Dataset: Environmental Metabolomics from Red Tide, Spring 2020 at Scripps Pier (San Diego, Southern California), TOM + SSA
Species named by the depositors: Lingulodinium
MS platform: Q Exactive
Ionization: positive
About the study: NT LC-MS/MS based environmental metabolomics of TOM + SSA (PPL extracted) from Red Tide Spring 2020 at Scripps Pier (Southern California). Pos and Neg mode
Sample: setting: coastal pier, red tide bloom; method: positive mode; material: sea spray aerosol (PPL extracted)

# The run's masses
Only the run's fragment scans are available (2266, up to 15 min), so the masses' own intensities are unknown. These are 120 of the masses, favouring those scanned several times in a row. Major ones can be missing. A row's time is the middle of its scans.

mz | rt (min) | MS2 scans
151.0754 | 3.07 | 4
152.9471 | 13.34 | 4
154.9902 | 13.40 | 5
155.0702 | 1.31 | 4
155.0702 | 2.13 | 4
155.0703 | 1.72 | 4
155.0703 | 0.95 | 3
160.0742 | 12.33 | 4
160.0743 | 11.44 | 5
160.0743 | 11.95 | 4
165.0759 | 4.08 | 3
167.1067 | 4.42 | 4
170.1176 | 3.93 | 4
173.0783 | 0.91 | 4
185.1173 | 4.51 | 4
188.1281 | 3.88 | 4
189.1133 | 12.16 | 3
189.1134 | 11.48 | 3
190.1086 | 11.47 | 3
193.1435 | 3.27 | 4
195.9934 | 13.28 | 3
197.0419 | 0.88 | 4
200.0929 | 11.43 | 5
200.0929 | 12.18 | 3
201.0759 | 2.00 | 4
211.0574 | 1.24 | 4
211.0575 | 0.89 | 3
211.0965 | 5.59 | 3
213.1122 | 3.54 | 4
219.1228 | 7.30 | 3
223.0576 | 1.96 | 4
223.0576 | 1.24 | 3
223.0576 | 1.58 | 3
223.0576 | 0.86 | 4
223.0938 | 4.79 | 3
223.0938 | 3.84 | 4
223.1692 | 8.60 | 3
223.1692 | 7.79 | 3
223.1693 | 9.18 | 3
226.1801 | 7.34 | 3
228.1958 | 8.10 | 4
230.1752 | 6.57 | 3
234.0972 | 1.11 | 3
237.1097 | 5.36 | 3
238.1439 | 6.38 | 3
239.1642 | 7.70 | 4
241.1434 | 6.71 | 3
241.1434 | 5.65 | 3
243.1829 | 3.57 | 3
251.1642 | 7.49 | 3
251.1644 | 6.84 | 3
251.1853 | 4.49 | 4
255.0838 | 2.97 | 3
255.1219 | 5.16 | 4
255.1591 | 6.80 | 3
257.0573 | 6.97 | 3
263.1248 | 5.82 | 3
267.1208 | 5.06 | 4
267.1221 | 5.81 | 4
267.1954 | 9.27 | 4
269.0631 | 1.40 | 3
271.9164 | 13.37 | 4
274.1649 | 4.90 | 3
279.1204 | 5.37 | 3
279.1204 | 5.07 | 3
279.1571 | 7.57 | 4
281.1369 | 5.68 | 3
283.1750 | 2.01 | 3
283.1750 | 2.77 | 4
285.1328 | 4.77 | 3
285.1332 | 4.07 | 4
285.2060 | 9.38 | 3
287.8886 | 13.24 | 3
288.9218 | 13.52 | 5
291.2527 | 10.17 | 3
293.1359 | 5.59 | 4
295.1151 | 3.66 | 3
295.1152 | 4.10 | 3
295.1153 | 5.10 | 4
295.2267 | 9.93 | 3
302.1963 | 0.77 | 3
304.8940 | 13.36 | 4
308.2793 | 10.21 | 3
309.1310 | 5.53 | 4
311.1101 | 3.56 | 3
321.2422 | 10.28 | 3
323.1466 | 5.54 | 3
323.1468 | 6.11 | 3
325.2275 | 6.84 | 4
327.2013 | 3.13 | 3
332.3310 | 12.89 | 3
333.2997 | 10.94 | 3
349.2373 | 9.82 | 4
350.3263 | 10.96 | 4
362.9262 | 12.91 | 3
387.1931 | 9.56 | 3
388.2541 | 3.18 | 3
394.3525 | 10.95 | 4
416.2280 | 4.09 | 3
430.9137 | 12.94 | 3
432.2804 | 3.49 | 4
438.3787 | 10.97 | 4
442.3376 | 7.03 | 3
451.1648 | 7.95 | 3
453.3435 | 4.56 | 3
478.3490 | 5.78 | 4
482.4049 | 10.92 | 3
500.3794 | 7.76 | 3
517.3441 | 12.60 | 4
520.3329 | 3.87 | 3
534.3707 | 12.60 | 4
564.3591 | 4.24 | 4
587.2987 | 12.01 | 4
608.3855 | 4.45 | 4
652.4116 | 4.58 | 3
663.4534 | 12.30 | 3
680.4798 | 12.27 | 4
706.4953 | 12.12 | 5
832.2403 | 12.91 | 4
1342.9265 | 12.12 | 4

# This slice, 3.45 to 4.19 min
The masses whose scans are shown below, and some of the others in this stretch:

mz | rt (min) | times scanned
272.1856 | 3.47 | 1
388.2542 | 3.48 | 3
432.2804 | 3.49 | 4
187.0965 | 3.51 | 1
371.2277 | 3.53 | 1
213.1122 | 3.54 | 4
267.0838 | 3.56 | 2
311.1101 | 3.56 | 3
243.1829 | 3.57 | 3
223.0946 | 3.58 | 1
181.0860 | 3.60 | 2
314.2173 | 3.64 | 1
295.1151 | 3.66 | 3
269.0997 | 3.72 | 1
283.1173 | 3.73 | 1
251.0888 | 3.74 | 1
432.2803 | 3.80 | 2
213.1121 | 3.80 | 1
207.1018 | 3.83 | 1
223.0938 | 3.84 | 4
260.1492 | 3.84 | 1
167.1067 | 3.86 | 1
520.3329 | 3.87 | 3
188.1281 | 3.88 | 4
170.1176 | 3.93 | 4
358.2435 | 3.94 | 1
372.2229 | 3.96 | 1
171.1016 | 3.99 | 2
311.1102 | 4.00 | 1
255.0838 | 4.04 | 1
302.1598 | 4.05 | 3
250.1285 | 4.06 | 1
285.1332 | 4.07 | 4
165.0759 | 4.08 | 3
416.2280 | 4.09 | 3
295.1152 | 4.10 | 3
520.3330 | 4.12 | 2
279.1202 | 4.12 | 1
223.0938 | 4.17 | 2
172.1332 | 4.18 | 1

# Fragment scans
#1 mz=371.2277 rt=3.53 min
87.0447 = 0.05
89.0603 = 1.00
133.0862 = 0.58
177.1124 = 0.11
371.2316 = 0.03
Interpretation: Composition C16H35O9+; not identified further. Likely class: Organooxygen compounds.
Assigned peaks: m/z 371.2316 precursor; m/z 177.1124 C8H17O4+ loss of C8H18O5; m/z 133.0862 C6H13O3+; m/z 89.0603 C4H9O2+; m/z 87.0447 C4H7O2+

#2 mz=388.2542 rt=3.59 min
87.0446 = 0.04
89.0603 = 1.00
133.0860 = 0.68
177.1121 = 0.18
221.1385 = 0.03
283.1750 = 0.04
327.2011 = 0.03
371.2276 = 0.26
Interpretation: Best structure, with high confidence: Octaethylene glycol, OCCOCCOCCOCCOCCOCCOCCOCCO (C16H34O9, [M+NH4]+). Likely class: Organooxygen compounds.
Possible structures for C16H34O9 [M+NH4]+ (probability): Octaethylene glycol, OCCOCCOCCOCCOCCOCCOCCOCCO 91%; not listed 9%
Assigned peaks: m/z 371.2276 C16H35O9+ loss of NH3; m/z 177.1121 C8H17O4+; m/z 133.0860 C6H13O3+; m/z 89.0603 C4H9O2+; m/z 87.0446 C4H7O2+

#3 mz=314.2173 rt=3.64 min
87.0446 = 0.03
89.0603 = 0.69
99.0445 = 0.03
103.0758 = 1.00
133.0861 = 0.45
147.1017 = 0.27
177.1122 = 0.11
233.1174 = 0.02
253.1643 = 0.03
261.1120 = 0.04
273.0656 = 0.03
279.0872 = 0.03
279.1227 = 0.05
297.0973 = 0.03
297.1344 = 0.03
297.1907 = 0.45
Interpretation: Likely formula C13H28O7 ([M+NH4]+, ion C13H32NO7+).
Possible structures for C13H28O7 [M+NH4]+ (probability): hexaethylene glycol monomethyl ether, COCCOCCOCCOCCOCCOCCO 46%; not listed 54%
Assigned peaks: m/z 297.1907 C13H29O7+ loss of NH3; m/z 147.1017 C7H15O3+; m/z 133.0861 C6H13O3+; m/z 103.0758 C5H11O2+; m/z 89.0603 C4H9O2+

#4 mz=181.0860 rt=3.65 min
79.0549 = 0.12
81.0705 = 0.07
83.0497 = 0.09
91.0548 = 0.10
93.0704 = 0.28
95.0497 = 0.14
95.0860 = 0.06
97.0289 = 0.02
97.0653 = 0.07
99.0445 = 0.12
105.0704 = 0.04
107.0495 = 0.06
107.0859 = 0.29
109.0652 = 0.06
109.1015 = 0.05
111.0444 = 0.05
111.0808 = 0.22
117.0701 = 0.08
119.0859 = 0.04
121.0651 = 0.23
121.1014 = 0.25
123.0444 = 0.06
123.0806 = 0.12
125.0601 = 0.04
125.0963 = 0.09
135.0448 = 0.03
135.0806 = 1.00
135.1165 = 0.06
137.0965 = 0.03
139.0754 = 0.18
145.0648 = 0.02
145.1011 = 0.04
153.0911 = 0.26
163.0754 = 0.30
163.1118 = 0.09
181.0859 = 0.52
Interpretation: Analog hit: 3,4-dihydroxyphenylglycol | OCC(O)c1ccc(O)c(O)c1 | [M+H-H2O]+ | delta +28.0313 | +C2H4. That gives C10H13O3+. The link is tentative.
Assigned peaks: m/z 181.0859 precursor; m/z 163.0754 C10H11O2+ loss of H2O; m/z 153.0911 C9H13O2+ loss of CO; m/z 139.0754 C8H11O2+ loss of C2H2O; m/z 135.0806 C9H11O+ loss of CH2O2; m/z 135.0448 C8H7O2+ loss of C2H6O; m/z 125.0963 C8H13O+ loss of C2O2; m/z 125.0601 C7H9O2+ loss of C3H4O; m/z 123.0444 C7H7O2+ loss of C3H6O; m/z 121.0651 C8H9O+ loss of C2H4O2; m/z 111.0808 C7H11O+ loss of C3H2O2; m/z 111.0444 C6H7O2+ loss of C4H6O; m/z 109.1015 C8H13+ loss of C2O3; m/z 107.0859 C8H11+ loss of C2H2O3; m/z 107.0495 C7H7O+ loss of C3H6O2; m/z 97.0653 C6H9O+ loss of C4H4O2; m/z 95.0497 C6H7O+ loss of C4H6O2; m/z 93.0704 C7H9+ loss of C3H4O3; m/z 83.0497 C5H7O+ loss of C5H6O2; m/z 81.0705 C6H9+ loss of C4H4O3; m/z 79.0549 C6H7+ loss of C4H6O3

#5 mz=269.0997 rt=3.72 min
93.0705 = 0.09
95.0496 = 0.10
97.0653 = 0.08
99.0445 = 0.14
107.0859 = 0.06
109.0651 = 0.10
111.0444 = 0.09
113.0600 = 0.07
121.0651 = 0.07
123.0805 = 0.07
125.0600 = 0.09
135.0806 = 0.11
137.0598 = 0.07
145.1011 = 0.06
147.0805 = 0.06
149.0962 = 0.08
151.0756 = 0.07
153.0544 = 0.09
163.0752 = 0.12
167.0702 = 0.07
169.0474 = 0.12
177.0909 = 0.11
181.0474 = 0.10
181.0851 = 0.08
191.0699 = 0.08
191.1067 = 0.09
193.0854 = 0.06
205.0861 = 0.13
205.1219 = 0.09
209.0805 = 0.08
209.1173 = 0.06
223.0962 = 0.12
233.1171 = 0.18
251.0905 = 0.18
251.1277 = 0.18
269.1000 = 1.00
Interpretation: Tentative composition C11H18NaO6+. Another ion of the same compound would help confirm this.
Assigned peaks: m/z 269.1000 precursor; m/z 251.0905 C11H16NaO5+ loss of H2O; m/z 209.0805 C11H13O4+; m/z 191.0699 C11H11O3+; m/z 181.0474 C7H10NaO4+ loss of C4H8O2; m/z 177.0909 C11H13O2+; m/z 169.0474 C6H10NaO4+ loss of C5H8O2; m/z 167.0702 C9H11O3+; m/z 163.0752 C10H11O2+; m/z 153.0544 C8H9O3+; m/z 151.0756 C9H11O2+; m/z 149.0962 C10H13O+; m/z 147.0805 C10H11O+; m/z 137.0598 C8H9O2+; m/z 135.0806 C9H11O+; m/z 125.0600 C7H9O2+ loss of C4H9NaO4; m/z 121.0651 C8H9O+; m/z 113.0600 C6H9O2+ loss of C5H9NaO4; m/z 111.0444 C6H7O2+ loss of C5H11NaO4; m/z 109.0651 C7H9O+ loss of C4H9NaO5; m/z 107.0859 C8H11+ loss of C3H7NaO6; m/z 99.0445 C5H7O2+ loss of C6H11NaO4; m/z 97.0653 C6H9O+ loss of C5H9NaO5; m/z 95.0496 C6H7O+ loss of C5H11NaO5; m/z 93.0705 C7H9+ loss of C4H9NaO6

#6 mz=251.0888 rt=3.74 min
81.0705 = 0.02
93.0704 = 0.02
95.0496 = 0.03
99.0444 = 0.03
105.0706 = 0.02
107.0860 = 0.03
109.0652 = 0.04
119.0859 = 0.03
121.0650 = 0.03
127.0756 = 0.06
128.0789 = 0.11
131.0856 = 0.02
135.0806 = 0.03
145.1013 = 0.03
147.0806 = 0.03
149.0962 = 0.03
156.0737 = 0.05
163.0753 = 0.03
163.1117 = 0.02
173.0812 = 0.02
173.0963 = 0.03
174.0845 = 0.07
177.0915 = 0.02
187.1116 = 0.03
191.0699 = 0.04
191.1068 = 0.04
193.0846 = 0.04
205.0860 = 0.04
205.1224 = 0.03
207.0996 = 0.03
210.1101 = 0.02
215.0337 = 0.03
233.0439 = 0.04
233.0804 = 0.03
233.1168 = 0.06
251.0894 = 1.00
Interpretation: Tentative composition C11H16NaO5+.
Assigned peaks: m/z 251.0894 precursor; m/z 207.0996 C10H16NaO3+ loss of CO2; m/z 193.0846 C9H14NaO3+ loss of C2H2O2; m/z 191.0699 C11H11O3+; m/z 177.0915 C11H13O2+; m/z 173.0812 C8H13O4+ loss of C3H3NaO; m/z 163.0753 C10H11O2+; m/z 149.0962 C10H13O+ loss of CH3NaO4; m/z 147.0806 C10H11O+; m/z 135.0806 C9H11O+ loss of C2H5NaO4; m/z 131.0856 C10H11+; m/z 127.0756 C7H11O2+ loss of C4H5NaO3; m/z 121.0650 C8H9O+ loss of C3H7NaO4; m/z 119.0859 C9H11+ loss of C2H5NaO5; m/z 109.0652 C7H9O+ loss of C4H7NaO4; m/z 107.0860 C8H11+ loss of C3H5NaO5; m/z 105.0706 C8H9+ loss of C3H7NaO5; m/z 99.0444 C5H7O2+ loss of C6H9NaO3; m/z 95.0496 C6H7O+ loss of C5H9NaO4; m/z 93.0704 C7H9+ loss of C4H7NaO5; m/z 81.0705 C6H9+ loss of C5H7NaO5

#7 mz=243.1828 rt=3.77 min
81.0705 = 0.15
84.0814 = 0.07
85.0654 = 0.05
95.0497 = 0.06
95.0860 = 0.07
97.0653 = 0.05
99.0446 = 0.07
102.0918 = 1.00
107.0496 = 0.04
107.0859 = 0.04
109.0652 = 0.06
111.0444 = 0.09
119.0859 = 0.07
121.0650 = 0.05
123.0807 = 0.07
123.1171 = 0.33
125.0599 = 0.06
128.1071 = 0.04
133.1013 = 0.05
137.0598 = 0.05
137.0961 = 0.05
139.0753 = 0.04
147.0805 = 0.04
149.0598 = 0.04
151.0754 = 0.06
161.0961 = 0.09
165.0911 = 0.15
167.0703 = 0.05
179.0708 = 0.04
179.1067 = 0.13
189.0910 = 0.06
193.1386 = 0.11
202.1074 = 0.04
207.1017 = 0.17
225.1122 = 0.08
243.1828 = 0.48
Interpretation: By mass alone: 123.1171 C9H15+, 119.0859 C9H11+, 102.0918 C5H12NO+, 95.0860 C7H11+, 84.0814 C5H10N+, 81.0705 C6H9+. No confident formula. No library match.

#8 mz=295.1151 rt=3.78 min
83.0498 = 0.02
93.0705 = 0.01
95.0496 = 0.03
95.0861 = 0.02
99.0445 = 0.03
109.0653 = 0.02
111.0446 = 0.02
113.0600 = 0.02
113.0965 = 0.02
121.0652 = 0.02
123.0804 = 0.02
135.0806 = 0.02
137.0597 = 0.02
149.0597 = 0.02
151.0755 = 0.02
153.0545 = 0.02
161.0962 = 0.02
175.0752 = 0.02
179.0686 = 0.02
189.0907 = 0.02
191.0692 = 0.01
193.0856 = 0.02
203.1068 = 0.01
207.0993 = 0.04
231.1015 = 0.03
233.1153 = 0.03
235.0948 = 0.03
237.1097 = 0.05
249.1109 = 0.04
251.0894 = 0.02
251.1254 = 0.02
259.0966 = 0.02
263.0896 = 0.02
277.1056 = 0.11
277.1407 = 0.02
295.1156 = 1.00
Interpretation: Likely formula C13H20O6 ([M+Na]+, ion C13H20NaO6+).
Assigned peaks: m/z 295.1156 precursor; m/z 277.1056 C13H18NaO5+ loss of H2O; m/z 263.0896 C12H16NaO5+ loss of CH4O; m/z 251.1254 C12H20NaO4+ loss of CO2; m/z 251.0894 C11H16NaO5+ loss of C2H4O; m/z 249.1109 C12H18NaO4+ loss of CH2O2; m/z 237.1097 C11H18NaO4+ loss of C2H2O2; m/z 235.0948 C11H16NaO4+ loss of C2H4O2; m/z 233.1153 C12H18NaO3+ loss of CH2O3; m/z 207.0993 C10H16NaO3+ loss of C3H4O3; m/z 203.1068 C13H15O2+; m/z 193.0856 C11H13O3+; m/z 191.0692 C9H12NaO3+ loss of C4H8O3; m/z 189.0907 C12H13O2+; m/z 179.0686 C8H12NaO3+ loss of C5H8O3; m/z 175.0752 C11H11O2+; m/z 161.0962 C11H13O+; m/z 153.0545 C8H9O3+ loss of C5H11NaO3; m/z 151.0755 C9H11O2+ loss of C4H9NaO4; m/z 149.0597 C9H9O2+; m/z 137.0597 C8H9O2+ loss of C5H11NaO4; m/z 135.0806 C9H11O+ loss of C4H9NaO5; m/z 121.0652 C8H9O+ loss of C5H11NaO5; m/z 113.0965 C7H13O+ loss of C6H7NaO5; m/z 113.0600 C6H9O2+ loss of C7H11NaO4; m/z 111.0446 C6H7O2+ loss of C7H13NaO4; m/z 109.0653 C7H9O+ loss of C6H11NaO5; m/z 99.0445 C5H7O2+ loss of C8H13NaO4; m/z 95.0861 C7H11+; m/z 95.0496 C6H7O+; m/z 93.0705 C7H9+; m/z 83.0498 C5H7O+

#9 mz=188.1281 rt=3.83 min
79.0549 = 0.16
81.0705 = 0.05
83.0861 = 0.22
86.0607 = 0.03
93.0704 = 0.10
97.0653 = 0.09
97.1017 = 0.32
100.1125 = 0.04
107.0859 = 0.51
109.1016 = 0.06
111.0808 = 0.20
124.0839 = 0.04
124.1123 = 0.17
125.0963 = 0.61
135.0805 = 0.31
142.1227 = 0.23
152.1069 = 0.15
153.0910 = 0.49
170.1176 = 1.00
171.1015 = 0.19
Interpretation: [M+H]+ of C9H17NO3; best candidate, uncertain: 9-amino-9-oxononanoic acid, NC(=O)CCCCCCCC(=O)O. Likely class: Fatty Acyls.
Possible structures for C9H17NO3 [M+H]+ (probability): 9-amino-9-oxononanoic acid, NC(=O)CCCCCCCC(=O)O 53%; 8-amino-7-oxononanoic acid, CC(N)C(=O)CCCCCC(=O)O 7%; 8-amino-2-methyl-8-oxooctanoic acid, CC(CCCCCC(N)=O)C(=O)O 5%; not listed 35%
Assigned peaks: m/z 171.1015 C9H15O3+ loss of NH3; m/z 170.1176 C9H16NO2+ loss of H2O; m/z 153.0910 C9H13O2+ loss of H2O + NH3; m/z 152.1069 C9H14NO+ loss of 2 H2O; m/z 142.1227 C8H16NO+ loss of CH2O2; m/z 135.0805 C9H11O+ loss of 2 H2O + NH3; m/z 125.0963 C8H13O+ loss of CH5NO2; m/z 124.1123 C8H14N+ loss of CH2O2 + H2O; m/z 111.0808 C7H11O+ loss of C2H7NO2; m/z 109.1016 C8H13+ loss of CH5NO3; m/z 107.0859 C8H11+; m/z 97.1017 C7H13+ loss of C2H5NO3; m/z 97.0653 C6H9O+ loss of C3H9NO2; m/z 93.0704 C7H9+; m/z 83.0861 C6H11+ loss of C3H7NO3; m/z 81.0705 C6H9+ loss of C3H9NO3; m/z 79.0549 C6H7+

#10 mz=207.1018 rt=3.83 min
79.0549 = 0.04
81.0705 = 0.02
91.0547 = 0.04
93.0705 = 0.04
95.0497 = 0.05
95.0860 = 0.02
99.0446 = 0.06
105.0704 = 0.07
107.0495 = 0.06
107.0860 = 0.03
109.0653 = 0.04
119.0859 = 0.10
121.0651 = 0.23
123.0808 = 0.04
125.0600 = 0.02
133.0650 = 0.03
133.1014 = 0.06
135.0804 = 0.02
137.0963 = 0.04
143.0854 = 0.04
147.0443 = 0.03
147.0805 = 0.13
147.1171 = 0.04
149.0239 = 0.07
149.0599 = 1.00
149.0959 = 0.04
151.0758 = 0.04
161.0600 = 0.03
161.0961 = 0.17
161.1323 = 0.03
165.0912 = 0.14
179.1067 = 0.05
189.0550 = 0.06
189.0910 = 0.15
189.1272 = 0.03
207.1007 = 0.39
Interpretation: Composition C12H15O3+; not identified further.
Assigned peaks: m/z 207.1007 precursor; m/z 189.0910 C12H13O2+ loss of H2O; m/z 179.1067 C11H15O2+ loss of CO; m/z 165.0912 C10H13O2+ loss of C2H2O; m/z 161.0961 C11H13O+ loss of CH2O2; m/z 149.0599 C9H9O2+ loss of C3H6O; m/z 149.0239 C8H5O3+ loss of C4H10; m/z 147.0805 C10H11O+ loss of C2H4O2; m/z 143.0854 C11H11+ loss of CH2O2 + H2O; m/z 137.0963 C9H13O+ loss of C3H2O2; m/z 133.1014 C10H13+ loss of C2H2O3; m/z 121.0651 C8H9O+ loss of C4H6O2; m/z 119.0859 C9H11+ loss of C3H4O3; m/z 109.0653 C7H9O+ loss of C5H6O2; m/z 107.0495 C7H7O+ loss of C5H8O2; m/z 105.0704 C8H9+ loss of C4H6O3; m/z 99.0446 C5H7O2+ loss of C7H8O; m/z 95.0497 C6H7O+ loss of C6H8O2; m/z 93.0705 C7H9+ loss of C5H6O3; m/z 91.0547 C7H7+ loss of C5H8O3; m/z 79.0549 C6H7+ loss of C6H8O3

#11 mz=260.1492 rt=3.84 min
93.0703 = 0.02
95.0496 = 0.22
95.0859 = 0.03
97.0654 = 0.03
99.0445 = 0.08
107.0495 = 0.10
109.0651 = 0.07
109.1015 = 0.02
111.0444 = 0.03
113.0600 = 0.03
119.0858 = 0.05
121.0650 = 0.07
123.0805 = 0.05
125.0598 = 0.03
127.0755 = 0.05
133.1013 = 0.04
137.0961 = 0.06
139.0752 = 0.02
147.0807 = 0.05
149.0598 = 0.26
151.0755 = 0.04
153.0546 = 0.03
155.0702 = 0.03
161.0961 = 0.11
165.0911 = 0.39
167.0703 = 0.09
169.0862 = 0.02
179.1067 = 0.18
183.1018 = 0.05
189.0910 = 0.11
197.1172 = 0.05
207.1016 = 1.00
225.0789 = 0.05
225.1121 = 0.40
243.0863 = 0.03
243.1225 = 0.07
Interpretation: Composition C12H22NO5+; not identified further.
Assigned peaks: m/z 243.1225 C12H19O5+ loss of NH3; m/z 225.1121 C12H17O4+ loss of H2O + NH3; m/z 207.1016 C12H15O3+ loss of 2 H2O + NH3; m/z 197.1172 C11H17O3+ loss of CH5NO2; m/z 189.0910 C12H13O2+; m/z 183.1018 C10H15O3+ loss of C2H7NO2; m/z 179.1067 C11H15O2+; m/z 167.0703 C9H11O3+; m/z 165.0911 C10H13O2+; m/z 161.0961 C11H13O+; m/z 149.0598 C9H9O2+; m/z 147.0807 C10H11O+; m/z 137.0961 C9H13O+ loss of C3H9NO4; m/z 127.0755 C7H11O2+ loss of C5H11NO3; m/z 121.0650 C8H9O+; m/z 119.0858 C9H11+; m/z 109.0651 C7H9O+ loss of C5H13NO4; m/z 107.0495 C7H7O+; m/z 99.0445 C5H7O2+ loss of C7H15NO3; m/z 95.0496 C6H7O+ loss of C6H15NO4

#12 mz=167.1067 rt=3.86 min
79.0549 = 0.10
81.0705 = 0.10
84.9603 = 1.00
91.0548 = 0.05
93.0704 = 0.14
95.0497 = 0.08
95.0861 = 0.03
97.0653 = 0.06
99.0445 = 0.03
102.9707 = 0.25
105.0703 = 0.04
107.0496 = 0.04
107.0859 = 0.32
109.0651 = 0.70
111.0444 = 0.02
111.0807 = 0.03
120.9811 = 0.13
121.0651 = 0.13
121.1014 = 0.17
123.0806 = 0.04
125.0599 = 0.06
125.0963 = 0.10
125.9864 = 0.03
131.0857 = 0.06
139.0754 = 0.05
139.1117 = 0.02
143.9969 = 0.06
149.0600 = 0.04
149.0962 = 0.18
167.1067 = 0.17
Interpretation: Likely formula C10H14O2 ([M+H]+, ion C10H15O2+).
Assigned peaks: m/z 167.1067 precursor; m/z 149.0962 C10H13O+ loss of H2O; m/z 139.0754 C8H11O2+ loss of C2H4; m/z 131.0857 C10H11+ loss of 2 H2O; m/z 125.0963 C8H13O+ loss of C2H2O; m/z 125.0599 C7H9O2+ loss of C3H6; m/z 121.0651 C8H9O+ loss of C2H6O; m/z 109.0651 C7H9O+ loss of C3H6O; m/z 107.0859 C8H11+ loss of C2H4O2; m/z 107.0496 C7H7O+ loss of C3H8O; m/z 97.0653 C6H9O+ loss of C4H6O; m/z 95.0497 C6H7O+ loss of C4H8O; m/z 93.0704 C7H9+ loss of C3H6O2; m/z 91.0548 C7H7+ loss of C3H8O2; m/z 81.0705 C6H9+ loss of C4H6O2; m/z 79.0549 C6H7+ loss of C4H8O2

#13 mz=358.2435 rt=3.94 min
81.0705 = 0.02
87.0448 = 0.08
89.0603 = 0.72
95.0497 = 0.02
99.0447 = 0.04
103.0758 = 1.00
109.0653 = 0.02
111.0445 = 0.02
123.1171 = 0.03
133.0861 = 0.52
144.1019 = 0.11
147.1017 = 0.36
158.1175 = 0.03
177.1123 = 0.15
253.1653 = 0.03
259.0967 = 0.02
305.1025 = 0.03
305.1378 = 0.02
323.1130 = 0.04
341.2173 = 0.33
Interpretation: Likely COCCOCCOCCOCCOCCOCCOCCO (C15H32O8, [M+NH4]+). Likely class: Organooxygen compounds.
Possible structures for C15H32O8 [M+NH4]+ (probability): COCCOCCOCCOCCOCCOCCOCCO 74%; not listed 26%
Assigned peaks: m/z 341.2173 C15H33O8+ loss of NH3; m/z 177.1123 C8H17O4+; m/z 147.1017 C7H15O3+; m/z 133.0861 C6H13O3+; m/z 103.0758 C5H11O2+; m/z 89.0603 C4H9O2+; m/z 87.0448 C4H7O2+

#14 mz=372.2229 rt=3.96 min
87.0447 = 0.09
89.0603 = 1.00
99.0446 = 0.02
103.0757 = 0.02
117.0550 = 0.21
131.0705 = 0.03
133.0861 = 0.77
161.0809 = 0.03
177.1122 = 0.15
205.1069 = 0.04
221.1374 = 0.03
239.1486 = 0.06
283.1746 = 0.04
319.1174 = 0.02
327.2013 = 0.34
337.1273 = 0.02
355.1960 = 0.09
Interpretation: [M+NH4]+ of C15H30O9; best candidate, uncertain: COC(=O)COCCOCCOCCOCCOCCOCCO. Likely class: Carboxylic acids and derivatives.
Possible structures for C15H30O9 [M+NH4]+ (probability): COC(=O)COCCOCCOCCOCCOCCOCCO 68%; O=C(O)CCOCCOCCOCCOCCOCCOCCO 5%; not listed 27%
Assigned peaks: m/z 327.2013 C14H31O8+ loss of CH3NO; m/z 239.1486 C10H23O6+ loss of C5H11NO3; m/z 177.1122 C8H17O4+ loss of C7H17NO5; m/z 133.0861 C6H13O3+; m/z 117.0550 C5H9O3+; m/z 89.0603 C4H9O2+; m/z 87.0447 C4H7O2+

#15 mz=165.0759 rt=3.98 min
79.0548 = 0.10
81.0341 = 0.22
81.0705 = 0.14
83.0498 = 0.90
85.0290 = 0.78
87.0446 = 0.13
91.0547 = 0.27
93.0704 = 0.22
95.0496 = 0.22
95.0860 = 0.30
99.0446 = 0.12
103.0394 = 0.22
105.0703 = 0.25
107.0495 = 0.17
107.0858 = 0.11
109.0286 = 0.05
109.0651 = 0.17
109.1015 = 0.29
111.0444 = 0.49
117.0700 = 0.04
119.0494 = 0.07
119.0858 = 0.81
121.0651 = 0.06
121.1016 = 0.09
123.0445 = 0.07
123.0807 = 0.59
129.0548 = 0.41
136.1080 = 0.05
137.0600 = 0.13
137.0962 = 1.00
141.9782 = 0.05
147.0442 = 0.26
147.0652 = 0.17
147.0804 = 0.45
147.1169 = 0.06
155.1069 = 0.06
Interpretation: Likely formula C6H12O5 ([M+H]+, ion C6H13O5+).

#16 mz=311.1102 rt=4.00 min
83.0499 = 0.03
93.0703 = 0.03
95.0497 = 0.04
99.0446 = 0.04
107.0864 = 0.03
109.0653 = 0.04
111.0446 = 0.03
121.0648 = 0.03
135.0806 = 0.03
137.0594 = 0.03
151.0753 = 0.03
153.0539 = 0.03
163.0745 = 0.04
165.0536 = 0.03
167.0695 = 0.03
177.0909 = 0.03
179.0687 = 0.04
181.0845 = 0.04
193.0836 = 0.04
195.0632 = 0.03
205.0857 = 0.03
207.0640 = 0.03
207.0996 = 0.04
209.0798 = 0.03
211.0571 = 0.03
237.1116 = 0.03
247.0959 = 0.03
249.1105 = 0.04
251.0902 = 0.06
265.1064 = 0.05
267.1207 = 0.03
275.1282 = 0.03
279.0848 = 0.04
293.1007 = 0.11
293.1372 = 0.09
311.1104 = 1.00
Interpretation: Tentative composition C13H20NaO7+.
Assigned peaks: m/z 311.1104 precursor; m/z 293.1007 C13H18NaO6+ loss of H2O; m/z 279.0848 C12H16NaO6+ loss of CH4O; m/z 267.1207 C12H20NaO5+ loss of CO2; m/z 265.1064 C12H18NaO5+ loss of CH2O2; m/z 251.0902 C11H16NaO5+ loss of C2H4O2; m/z 249.1105 C12H18NaO4+ loss of CH2O3; m/z 209.0798 C9H14NaO4+ loss of C4H6O3; m/z 207.0996 C10H16NaO3+ loss of C3H4O4; m/z 207.0640 C9H12NaO4+ loss of C4H8O3; m/z 205.0857 C12H13O3+; m/z 195.0632 C8H12NaO4+ loss of C5H8O3; m/z 193.0836 C9H14NaO3+ loss of C4H6O4; m/z 181.0845 C8H14NaO3+ loss of C5H6O4; m/z 179.0687 C8H12NaO3+ loss of C5H8O4; m/z 177.0909 C11H13O2+; m/z 165.0536 C7H10NaO3+ loss of C6H10O4; m/z 151.0753 C9H11O2+ loss of C4H9NaO5; m/z 137.0594 C8H9O2+ loss of C5H11NaO5; m/z 135.0806 C9H11O+ loss of C4H9NaO6; m/z 121.0648 C8H9O+ loss of C5H11NaO6; m/z 111.0446 C6H7O2+; m/z 109.0653 C7H9O+; m/z 107.0864 C8H11+; m/z 99.0446 C5H7O2+; m/z 95.0497 C6H7O+; m/z 93.0703 C7H9+; m/z 83.0499 C5H7O+

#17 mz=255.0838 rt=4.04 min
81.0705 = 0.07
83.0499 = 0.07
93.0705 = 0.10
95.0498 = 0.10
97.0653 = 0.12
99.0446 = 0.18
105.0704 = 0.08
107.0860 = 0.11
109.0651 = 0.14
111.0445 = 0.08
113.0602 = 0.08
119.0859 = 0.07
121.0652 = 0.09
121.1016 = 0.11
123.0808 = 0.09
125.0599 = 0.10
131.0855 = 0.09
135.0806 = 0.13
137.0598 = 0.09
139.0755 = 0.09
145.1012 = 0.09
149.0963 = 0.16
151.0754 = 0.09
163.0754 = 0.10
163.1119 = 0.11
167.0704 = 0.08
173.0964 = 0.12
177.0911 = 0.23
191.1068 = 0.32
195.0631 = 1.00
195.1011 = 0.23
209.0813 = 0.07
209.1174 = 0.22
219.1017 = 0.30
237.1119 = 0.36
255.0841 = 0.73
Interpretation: Composition C10H16NaO6+; not identified further.

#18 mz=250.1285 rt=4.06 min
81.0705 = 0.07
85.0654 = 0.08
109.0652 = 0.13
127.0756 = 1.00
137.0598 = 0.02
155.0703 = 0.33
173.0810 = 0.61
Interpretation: Likely formula C10H16O6 ([M+NH4]+, ion C10H20NO6+). Likely class: Carboxylic acids and derivatives.
Possible structures for C10H16O6 [M+NH4]+ (probability): 4-acetyloxyoctanedioic acid, CC(=O)OC(CCCC(=O)O)CCC(=O)O 10%; not listed 90%
Assigned peaks: m/z 173.0810 C8H13O4+ loss of C2H7NO2; m/z 155.0703 C8H11O3+; m/z 127.0756 C7H11O2+ loss of C3H9NO4; m/z 109.0652 C7H9O+; m/z 85.0654 C5H9O+ loss of C5H11NO5; m/z 81.0705 C6H9+ loss of C4H11NO6

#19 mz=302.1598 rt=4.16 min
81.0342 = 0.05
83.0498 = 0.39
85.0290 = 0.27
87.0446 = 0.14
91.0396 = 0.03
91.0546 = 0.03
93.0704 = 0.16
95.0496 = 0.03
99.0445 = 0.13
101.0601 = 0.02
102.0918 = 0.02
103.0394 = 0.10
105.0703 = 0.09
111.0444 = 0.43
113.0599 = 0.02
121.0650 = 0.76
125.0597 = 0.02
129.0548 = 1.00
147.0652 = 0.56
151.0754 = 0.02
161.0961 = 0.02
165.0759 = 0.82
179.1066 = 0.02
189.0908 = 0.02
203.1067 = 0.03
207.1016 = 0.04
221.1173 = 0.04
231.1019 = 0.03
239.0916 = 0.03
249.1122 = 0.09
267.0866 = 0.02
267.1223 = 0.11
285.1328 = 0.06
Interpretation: Likely formula C14H20O6 ([M+NH4]+, ion C14H24NO6+).
Assigned peaks: m/z 249.1122 C14H17O4+ loss of 2 H2O + NH3; m/z 221.1173 C13H17O3+; m/z 165.0759 C6H13O5+ loss of C8H11NO; m/z 147.0652 C6H11O4+ loss of C8H13NO2; m/z 129.0548 C6H9O3+ loss of C8H15NO3; m/z 121.0650 C8H9O+ loss of C6H15NO5; m/z 111.0444 C6H7O2+ loss of C8H17NO4; m/z 105.0703 C8H9+ loss of C6H15NO6; m/z 103.0394 C4H7O3+ loss of C10H17NO3; m/z 99.0445 C5H7O2+; m/z 93.0704 C7H9+; m/z 87.0446 C4H7O2+; m/z 85.0290 C4H5O2+; m/z 83.0498 C5H7O+; m/z 81.0342 C5H5O+

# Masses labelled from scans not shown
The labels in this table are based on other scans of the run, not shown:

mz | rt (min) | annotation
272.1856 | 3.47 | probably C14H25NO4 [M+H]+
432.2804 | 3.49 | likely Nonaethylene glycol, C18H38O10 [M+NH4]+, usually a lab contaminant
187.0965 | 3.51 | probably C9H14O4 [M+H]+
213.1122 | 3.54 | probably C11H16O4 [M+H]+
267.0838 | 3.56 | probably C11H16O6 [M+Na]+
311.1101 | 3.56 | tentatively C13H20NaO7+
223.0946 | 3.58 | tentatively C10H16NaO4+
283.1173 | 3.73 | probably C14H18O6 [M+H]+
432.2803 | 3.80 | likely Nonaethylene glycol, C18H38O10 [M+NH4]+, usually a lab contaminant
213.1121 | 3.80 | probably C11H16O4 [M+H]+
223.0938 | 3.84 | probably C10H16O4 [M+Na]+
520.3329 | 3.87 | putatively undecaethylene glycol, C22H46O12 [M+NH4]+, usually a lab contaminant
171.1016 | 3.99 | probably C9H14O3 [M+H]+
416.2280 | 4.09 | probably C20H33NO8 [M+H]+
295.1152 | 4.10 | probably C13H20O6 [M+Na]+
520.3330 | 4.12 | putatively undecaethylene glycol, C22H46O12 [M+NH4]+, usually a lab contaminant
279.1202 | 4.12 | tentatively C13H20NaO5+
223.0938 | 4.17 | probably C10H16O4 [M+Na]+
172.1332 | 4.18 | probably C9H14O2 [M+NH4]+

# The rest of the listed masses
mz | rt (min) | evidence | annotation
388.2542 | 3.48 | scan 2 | Octaethylene glycol, C16H34O9 [M+NH4]+, usually a lab contaminant
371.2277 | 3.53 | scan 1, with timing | probably [M+H]+ of the molecule that gives 388.2542 (Octaethylene glycol), usually a lab contaminant
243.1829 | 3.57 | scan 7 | unassigned
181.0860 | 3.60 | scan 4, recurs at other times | C10H13O3+ (perhaps background, or a peak's tail)
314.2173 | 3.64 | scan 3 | probably C13H28O7 [M+NH4]+
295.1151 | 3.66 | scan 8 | probably C13H20O6 [M+Na]+
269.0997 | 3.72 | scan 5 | tentatively C11H18NaO6+
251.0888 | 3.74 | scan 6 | tentatively C11H16NaO5+
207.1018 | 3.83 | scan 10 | C12H15O3+
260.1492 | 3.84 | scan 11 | C12H22NO5+
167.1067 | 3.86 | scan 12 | probably C10H14O2 [M+H]+
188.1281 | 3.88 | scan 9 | tentatively 9-amino-9-oxononanoic acid, C9H17NO3 [M+H]+
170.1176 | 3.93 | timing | probably [M+H-H2O]+ of the molecule that gives 188.1281 (tentatively 9-amino-9-oxononanoic acid)
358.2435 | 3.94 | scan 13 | likely COCCOCCOCCOCCOCCOCCOCCO, C15H32O8 [M+NH4]+, usually a lab contaminant
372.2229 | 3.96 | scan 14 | tentatively COC(=O)COCCOCCOCCOCCOCCOCCO, C15H30O9 [M+NH4]+, usually a lab contaminant
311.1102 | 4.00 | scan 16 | tentatively C13H20NaO7+
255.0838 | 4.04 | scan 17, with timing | probably [M+Na]+ of the molecule that gives 250.1285 (C10H16O6)
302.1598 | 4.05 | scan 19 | probably C14H20O6 [M+NH4]+
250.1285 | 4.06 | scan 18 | probably C10H16O6 [M+NH4]+
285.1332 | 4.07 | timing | probably [M+H]+ of the molecule that gives 302.1598 (C14H20O6)
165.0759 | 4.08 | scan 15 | probably C6H12O5 [M+H]+

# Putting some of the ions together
- At 3.48 min, 2 masses probably come from one molecule, Octaethylene glycol (C16H34O9), usually a lab contaminant: 388.2542 [M+NH4]+ and 371.2277 [M+H]+.
- At 3.88 min, 2 masses probably come from one molecule, tentatively 9-amino-9-oxononanoic acid (C9H17NO3): 188.1281 [M+H]+ and 170.1176 [M+H-H2O]+.
- At 4.05 min, 2 masses probably come from one molecule, C14H20O6: 302.1598 [M+NH4]+ and 285.1332 [M+H]+.
- At 4.06 min, 2 masses probably come from one molecule, C10H16O6: 250.1285 [M+NH4]+ and 255.0838 [M+Na]+.